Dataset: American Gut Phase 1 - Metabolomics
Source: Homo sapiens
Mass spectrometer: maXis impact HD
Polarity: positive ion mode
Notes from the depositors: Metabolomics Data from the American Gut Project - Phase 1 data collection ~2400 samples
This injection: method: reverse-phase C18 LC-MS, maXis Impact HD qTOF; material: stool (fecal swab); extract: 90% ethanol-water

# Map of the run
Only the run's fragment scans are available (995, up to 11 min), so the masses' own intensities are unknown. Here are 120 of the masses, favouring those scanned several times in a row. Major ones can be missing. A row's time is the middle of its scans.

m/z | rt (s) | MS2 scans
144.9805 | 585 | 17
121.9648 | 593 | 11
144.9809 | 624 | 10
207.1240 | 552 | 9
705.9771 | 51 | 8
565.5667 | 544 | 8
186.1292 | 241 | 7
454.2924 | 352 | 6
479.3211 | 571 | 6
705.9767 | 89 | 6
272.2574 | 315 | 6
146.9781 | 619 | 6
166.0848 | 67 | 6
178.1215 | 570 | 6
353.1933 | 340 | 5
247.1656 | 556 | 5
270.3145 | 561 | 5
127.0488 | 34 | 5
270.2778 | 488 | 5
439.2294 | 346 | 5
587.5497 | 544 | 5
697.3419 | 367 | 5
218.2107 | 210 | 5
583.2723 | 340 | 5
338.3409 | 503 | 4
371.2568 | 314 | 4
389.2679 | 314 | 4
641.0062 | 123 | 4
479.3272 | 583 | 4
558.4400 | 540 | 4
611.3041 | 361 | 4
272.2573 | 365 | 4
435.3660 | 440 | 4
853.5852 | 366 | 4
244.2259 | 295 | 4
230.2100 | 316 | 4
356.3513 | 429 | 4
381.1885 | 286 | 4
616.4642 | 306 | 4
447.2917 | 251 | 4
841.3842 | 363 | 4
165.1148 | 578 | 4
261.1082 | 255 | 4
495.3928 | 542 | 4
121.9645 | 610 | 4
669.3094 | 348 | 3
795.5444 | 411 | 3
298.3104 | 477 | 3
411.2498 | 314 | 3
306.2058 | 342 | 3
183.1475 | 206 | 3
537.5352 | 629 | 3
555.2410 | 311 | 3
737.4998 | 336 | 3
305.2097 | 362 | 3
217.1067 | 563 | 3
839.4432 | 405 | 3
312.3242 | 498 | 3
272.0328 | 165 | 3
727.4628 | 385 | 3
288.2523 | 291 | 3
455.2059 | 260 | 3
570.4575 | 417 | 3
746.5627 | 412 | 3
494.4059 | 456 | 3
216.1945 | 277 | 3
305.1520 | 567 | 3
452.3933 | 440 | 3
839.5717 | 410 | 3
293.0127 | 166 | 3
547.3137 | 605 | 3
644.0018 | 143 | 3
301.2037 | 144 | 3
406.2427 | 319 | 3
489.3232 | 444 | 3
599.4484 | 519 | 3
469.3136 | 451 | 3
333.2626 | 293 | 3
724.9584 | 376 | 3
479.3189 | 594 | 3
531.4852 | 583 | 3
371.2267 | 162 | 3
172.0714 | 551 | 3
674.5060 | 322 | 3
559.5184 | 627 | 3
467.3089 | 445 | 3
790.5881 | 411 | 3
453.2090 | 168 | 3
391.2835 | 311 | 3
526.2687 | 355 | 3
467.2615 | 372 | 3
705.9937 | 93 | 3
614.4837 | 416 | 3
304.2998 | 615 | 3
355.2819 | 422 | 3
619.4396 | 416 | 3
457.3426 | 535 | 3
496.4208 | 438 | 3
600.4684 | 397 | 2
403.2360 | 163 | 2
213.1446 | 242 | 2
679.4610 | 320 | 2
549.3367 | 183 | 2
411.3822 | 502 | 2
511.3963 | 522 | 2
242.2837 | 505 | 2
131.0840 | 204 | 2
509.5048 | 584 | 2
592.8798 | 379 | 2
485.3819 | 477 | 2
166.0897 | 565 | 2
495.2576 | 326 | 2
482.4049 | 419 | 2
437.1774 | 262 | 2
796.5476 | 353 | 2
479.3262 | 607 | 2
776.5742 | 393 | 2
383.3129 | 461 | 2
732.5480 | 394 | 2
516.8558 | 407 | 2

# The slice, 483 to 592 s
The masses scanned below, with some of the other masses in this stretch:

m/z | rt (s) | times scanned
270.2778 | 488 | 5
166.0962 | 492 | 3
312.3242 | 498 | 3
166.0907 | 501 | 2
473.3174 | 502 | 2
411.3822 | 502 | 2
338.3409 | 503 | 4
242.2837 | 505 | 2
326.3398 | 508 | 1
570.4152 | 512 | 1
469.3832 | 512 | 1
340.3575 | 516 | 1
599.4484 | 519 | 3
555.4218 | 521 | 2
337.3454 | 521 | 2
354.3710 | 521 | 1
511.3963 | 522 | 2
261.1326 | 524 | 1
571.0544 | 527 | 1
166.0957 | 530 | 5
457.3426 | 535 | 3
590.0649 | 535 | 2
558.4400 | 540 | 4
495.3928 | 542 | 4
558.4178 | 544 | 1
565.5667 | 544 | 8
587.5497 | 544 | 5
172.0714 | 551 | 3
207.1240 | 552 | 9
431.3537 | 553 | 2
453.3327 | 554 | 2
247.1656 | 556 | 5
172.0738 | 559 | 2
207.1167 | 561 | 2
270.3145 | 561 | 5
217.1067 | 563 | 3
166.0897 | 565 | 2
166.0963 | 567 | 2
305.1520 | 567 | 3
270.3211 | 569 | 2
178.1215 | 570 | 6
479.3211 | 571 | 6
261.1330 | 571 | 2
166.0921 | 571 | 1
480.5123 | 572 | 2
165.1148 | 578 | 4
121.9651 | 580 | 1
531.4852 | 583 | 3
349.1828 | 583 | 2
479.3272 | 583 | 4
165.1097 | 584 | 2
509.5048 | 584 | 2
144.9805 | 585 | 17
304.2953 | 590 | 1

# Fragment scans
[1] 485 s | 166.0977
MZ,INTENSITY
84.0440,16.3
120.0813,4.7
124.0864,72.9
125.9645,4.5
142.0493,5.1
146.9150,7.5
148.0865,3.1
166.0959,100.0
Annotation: Ion C8H12N3O+, likely [M+H]+ of C8H11N3O; structure open. Class: Organonitrogen compounds.
Possible structures for C8H11N3O [M+H]+ (probability):
- N-(4,6-dimethylpyrimidin-2-yl)acetamide, CC(=O)Nc1nc(C)cc(C)n1 5%
- N-(2,5-dimethylpyrimidin-4-yl)acetamide, CC(=O)Nc1nc(C)ncc1C (in silico) 5%
- not listed 90%
Peak assignments:
- 166.0959 = C8H12N3O+ (precursor)
- 148.0865 = C8H10N3+
- 124.0864 = C6H10N3+
- 84.0440 = C4H6NO+

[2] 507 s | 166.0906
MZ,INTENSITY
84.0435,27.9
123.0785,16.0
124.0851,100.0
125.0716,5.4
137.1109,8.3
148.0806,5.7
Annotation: Unknown.

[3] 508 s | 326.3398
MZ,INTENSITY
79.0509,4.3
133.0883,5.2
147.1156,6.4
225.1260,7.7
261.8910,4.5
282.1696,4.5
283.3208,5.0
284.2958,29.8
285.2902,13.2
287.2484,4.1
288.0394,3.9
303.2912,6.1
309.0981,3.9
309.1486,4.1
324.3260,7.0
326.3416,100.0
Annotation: Ion formula probably C21H44NO+. A better scan would help confirm this.

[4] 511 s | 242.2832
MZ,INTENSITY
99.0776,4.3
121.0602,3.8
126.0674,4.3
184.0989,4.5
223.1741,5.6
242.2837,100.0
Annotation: Ion formula probably C16H36N+.

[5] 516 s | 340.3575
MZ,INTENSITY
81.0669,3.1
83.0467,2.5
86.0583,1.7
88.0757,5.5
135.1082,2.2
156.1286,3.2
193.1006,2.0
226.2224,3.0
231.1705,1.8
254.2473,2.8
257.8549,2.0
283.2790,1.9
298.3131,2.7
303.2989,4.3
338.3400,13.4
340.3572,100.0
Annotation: Ion formula probably C22H46NO+.

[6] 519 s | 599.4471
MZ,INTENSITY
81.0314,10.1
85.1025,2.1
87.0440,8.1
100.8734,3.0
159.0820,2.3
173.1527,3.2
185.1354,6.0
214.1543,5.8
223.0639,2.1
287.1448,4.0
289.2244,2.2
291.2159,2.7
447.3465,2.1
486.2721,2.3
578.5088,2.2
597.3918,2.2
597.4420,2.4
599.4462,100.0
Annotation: Ion formula probably C32H64NaO8+. This ion alone may not settle the call.

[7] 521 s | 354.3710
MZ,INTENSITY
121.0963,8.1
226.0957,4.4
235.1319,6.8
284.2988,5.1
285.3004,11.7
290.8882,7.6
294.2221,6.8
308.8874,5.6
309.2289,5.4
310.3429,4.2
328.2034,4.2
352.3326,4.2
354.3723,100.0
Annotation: Ion formula probably C23H48NO+. A better scan would help confirm this.

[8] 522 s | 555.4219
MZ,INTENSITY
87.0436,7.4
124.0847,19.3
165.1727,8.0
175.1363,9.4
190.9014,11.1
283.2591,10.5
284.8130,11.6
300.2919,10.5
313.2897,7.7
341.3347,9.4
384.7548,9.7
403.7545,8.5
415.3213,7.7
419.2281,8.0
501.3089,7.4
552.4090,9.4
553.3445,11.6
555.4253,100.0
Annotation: Ion formula probably C30H60NaO7+. A better scan would help confirm this.

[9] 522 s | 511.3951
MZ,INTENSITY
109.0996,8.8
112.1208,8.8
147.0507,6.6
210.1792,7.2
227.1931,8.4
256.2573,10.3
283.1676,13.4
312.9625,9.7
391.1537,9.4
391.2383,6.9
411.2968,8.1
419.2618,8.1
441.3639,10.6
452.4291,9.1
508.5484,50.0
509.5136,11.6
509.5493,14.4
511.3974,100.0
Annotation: Ion formula probably C28H56NaO6+. A better scan would help confirm this.

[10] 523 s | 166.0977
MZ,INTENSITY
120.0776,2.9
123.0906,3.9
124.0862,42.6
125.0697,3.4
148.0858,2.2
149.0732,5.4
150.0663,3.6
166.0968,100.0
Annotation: The ion is C8H12N3O+.
Peak assignments:
- 166.0968 = C8H12N3O+ (precursor)
- 150.0663 = C7H8N3O+
- 148.0858 = C8H10N3+
- 125.0697 = C6H9N2O+
- 124.0862 = C6H10N3+
- 123.0906 = C7H11N2+

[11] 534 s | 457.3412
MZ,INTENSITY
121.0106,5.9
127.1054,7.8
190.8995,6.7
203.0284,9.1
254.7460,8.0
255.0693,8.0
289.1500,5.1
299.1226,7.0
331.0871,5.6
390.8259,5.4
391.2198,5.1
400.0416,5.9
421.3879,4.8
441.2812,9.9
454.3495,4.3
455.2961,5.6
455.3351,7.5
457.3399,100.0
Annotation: Ion formula probably C28H45N2O3+. A better scan would help confirm this.

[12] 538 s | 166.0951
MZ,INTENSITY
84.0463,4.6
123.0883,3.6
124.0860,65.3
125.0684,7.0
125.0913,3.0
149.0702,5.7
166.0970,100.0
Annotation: Tentative formulas, best first: C6H13N3NaO+ 0.55. If right, neutral C6H13N3O, [M+Na]+. If C6H13N3NaO+: assigned ions: 125.0684 C4H10N2NaO+, 124.0860 C6H10N3+, 123.0883 C5H12N2Na+.

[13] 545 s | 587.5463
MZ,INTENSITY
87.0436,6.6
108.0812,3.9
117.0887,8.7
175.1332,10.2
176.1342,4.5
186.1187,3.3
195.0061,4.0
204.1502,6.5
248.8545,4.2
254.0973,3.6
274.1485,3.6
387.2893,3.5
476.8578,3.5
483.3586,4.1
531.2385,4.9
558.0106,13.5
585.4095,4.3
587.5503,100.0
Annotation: Ion formula probably C36H72N2NaO2+. This ion alone may not settle the call.

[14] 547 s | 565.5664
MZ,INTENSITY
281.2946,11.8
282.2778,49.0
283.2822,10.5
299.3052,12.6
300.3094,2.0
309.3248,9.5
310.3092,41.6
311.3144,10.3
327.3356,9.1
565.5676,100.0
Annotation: Likely N-[2-(hexadecanoylamino)ethyl]octadecanamide, CCCCCCCCCCCCCCCCCC(=O)NCCNC(=O)CCCCCCCCCCCCCCC or a close isomer (C36H72N2O2, [M+H]+). Class: Fatty Acyls.
Peak assignments:
- 565.5676 = C36H73N2O2+ (precursor)
- 327.3356 = C20H43N2O+
- 310.3092 = C20H40NO+
- 309.3248 = C20H41N2+
- 299.3052 = C18H39N2O+
- 282.2778 = C18H36NO+
- 281.2946 = C18H37N2+

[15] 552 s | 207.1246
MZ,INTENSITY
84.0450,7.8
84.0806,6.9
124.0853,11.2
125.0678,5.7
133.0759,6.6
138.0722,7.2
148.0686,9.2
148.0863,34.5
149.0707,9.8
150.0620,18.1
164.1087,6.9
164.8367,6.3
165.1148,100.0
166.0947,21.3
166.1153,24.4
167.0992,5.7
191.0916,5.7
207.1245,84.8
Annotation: The ion is C10H15N4O+. A better scan would help confirm this.

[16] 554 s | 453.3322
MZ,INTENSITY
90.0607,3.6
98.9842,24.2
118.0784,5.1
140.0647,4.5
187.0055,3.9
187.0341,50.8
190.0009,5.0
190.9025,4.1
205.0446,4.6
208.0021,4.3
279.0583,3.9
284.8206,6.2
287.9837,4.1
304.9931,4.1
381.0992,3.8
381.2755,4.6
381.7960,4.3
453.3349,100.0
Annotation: Ion formula probably C28H46NaO3+. This ion alone may not settle the call.

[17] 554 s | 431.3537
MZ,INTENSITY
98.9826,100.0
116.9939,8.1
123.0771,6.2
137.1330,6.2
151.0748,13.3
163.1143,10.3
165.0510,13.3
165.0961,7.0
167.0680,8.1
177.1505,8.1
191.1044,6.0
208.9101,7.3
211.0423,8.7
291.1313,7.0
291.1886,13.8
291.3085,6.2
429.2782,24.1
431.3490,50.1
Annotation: Ion formula probably C28H47O3+. A better scan would help confirm this. Some main peaks are unassigned, so the spectrum may be mixed.

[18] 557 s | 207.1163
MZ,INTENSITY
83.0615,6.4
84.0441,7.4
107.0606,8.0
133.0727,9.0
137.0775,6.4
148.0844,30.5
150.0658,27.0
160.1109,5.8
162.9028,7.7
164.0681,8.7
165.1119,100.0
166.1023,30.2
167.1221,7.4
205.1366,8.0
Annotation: Unassigned.

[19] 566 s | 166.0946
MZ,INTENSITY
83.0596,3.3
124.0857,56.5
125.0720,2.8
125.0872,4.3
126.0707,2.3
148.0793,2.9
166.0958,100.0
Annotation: Ion C8H12N3O+, likely [M+H]+ of C8H11N3O; structure open.
Possible structures for C8H11N3O [M+H]+ (probability):
- CC(=O)Nc1ccc(C)c(N)n1 (in silico) 8%
- CC(=O)Nc1cc(C)cc(N)n1 (in silico) 4%
- CC(=O)Nc1nc(N)ccc1C (in silico) 3%
- not listed 85%
Peak assignments:
- 166.0958 = C8H12N3O+ (precursor)
- 124.0857 = C6H10N3+
- 83.0596 = C4H7N2+

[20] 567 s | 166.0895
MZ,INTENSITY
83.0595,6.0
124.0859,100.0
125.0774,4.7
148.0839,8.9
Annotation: No confident match or formula.

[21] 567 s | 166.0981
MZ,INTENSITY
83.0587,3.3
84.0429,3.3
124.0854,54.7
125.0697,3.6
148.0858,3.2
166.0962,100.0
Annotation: Ion formula probably C8H12N3O+. A better scan would help confirm this.

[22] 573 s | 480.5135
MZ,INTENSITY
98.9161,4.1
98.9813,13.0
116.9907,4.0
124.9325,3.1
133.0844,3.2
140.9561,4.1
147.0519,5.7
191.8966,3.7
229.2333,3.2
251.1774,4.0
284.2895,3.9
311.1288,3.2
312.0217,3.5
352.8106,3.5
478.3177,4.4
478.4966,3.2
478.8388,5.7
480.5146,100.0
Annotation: Ion formula probably C32H66NO+. A better scan would help confirm this.

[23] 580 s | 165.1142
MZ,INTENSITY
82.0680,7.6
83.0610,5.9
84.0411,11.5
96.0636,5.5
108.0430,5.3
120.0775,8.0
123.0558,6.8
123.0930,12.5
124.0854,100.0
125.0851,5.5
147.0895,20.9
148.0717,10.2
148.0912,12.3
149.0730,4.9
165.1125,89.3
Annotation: The ion is C8H13N4+. A better scan would help confirm this.

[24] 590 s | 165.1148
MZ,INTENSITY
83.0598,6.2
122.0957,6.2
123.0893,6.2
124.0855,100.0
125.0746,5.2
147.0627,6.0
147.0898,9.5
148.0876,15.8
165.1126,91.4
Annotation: Neutral losses: NH3 to 148.0876. Fragments with one fitting formula: 122.0957 C8H12N+, 83.0598 C4H7N2+.

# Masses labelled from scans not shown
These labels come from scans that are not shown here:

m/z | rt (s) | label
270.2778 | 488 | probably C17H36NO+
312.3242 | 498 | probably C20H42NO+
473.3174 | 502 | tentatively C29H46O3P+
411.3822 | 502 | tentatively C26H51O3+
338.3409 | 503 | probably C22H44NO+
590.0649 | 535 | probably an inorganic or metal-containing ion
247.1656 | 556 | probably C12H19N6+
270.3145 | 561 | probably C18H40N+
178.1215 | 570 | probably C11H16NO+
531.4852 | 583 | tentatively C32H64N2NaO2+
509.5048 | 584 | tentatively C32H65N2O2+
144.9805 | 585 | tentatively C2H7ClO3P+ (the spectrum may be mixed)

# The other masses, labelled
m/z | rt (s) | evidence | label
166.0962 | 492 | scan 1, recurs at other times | probably C8H11N3O [M+H]+ (perhaps background, or a peak's tail)
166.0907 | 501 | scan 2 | unlabelled
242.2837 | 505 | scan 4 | tentatively C16H36N+
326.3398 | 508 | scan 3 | tentatively C21H44NO+
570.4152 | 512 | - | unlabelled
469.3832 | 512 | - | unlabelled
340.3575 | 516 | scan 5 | tentatively C22H46NO+
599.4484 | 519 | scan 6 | tentatively C32H64NaO8+
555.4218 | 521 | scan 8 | tentatively C30H60NaO7+
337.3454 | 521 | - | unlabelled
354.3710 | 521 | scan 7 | tentatively C23H48NO+
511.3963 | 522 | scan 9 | tentatively C28H56NaO6+
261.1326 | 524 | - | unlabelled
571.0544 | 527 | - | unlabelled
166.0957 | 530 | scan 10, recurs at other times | C8H12N3O+ (perhaps background, or a peak's tail)
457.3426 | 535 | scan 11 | tentatively C28H45N2O3+
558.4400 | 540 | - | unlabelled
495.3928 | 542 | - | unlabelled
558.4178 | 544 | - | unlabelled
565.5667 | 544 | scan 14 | likely N-[2-(hexadecanoylamino)ethyl]octadecanamide or an isomer, C36H72N2O2 [M+H]+, usually a lab contaminant
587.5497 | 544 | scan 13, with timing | probably [M+Na]+ of the molecule that gives 565.5667 (likely N-[2-(hexadecanoylamino)ethyl]octadecanamide or an isomer), usually a lab contaminant
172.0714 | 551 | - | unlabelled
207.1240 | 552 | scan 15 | probably C10H15N4O+
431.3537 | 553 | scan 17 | tentatively C28H47O3+ (the spectrum may be mixed)
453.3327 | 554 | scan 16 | tentatively C28H46NaO3+
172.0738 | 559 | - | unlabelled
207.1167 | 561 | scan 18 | unlabelled
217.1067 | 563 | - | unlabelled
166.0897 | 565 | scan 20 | unlabelled
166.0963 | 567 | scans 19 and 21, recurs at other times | probably C8H11N3O [M+H]+ (perhaps background, or a peak's tail)
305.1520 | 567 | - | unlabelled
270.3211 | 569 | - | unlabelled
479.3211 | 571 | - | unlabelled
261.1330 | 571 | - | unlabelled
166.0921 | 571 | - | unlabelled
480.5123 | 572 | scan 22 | tentatively C32H66NO+
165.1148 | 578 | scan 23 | probably C8H13N4+
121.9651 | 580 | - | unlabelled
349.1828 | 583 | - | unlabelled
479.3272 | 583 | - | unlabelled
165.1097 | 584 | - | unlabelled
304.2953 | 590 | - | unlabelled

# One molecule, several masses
- At 544 s, 2 masses probably come from one molecule, likely N-[2-(hexadecanoylamino)ethyl]octadecanamide or an isomer (C36H72N2O2), usually a lab contaminant: 565.5667 [M+H]+ and 587.5497 [M+Na]+.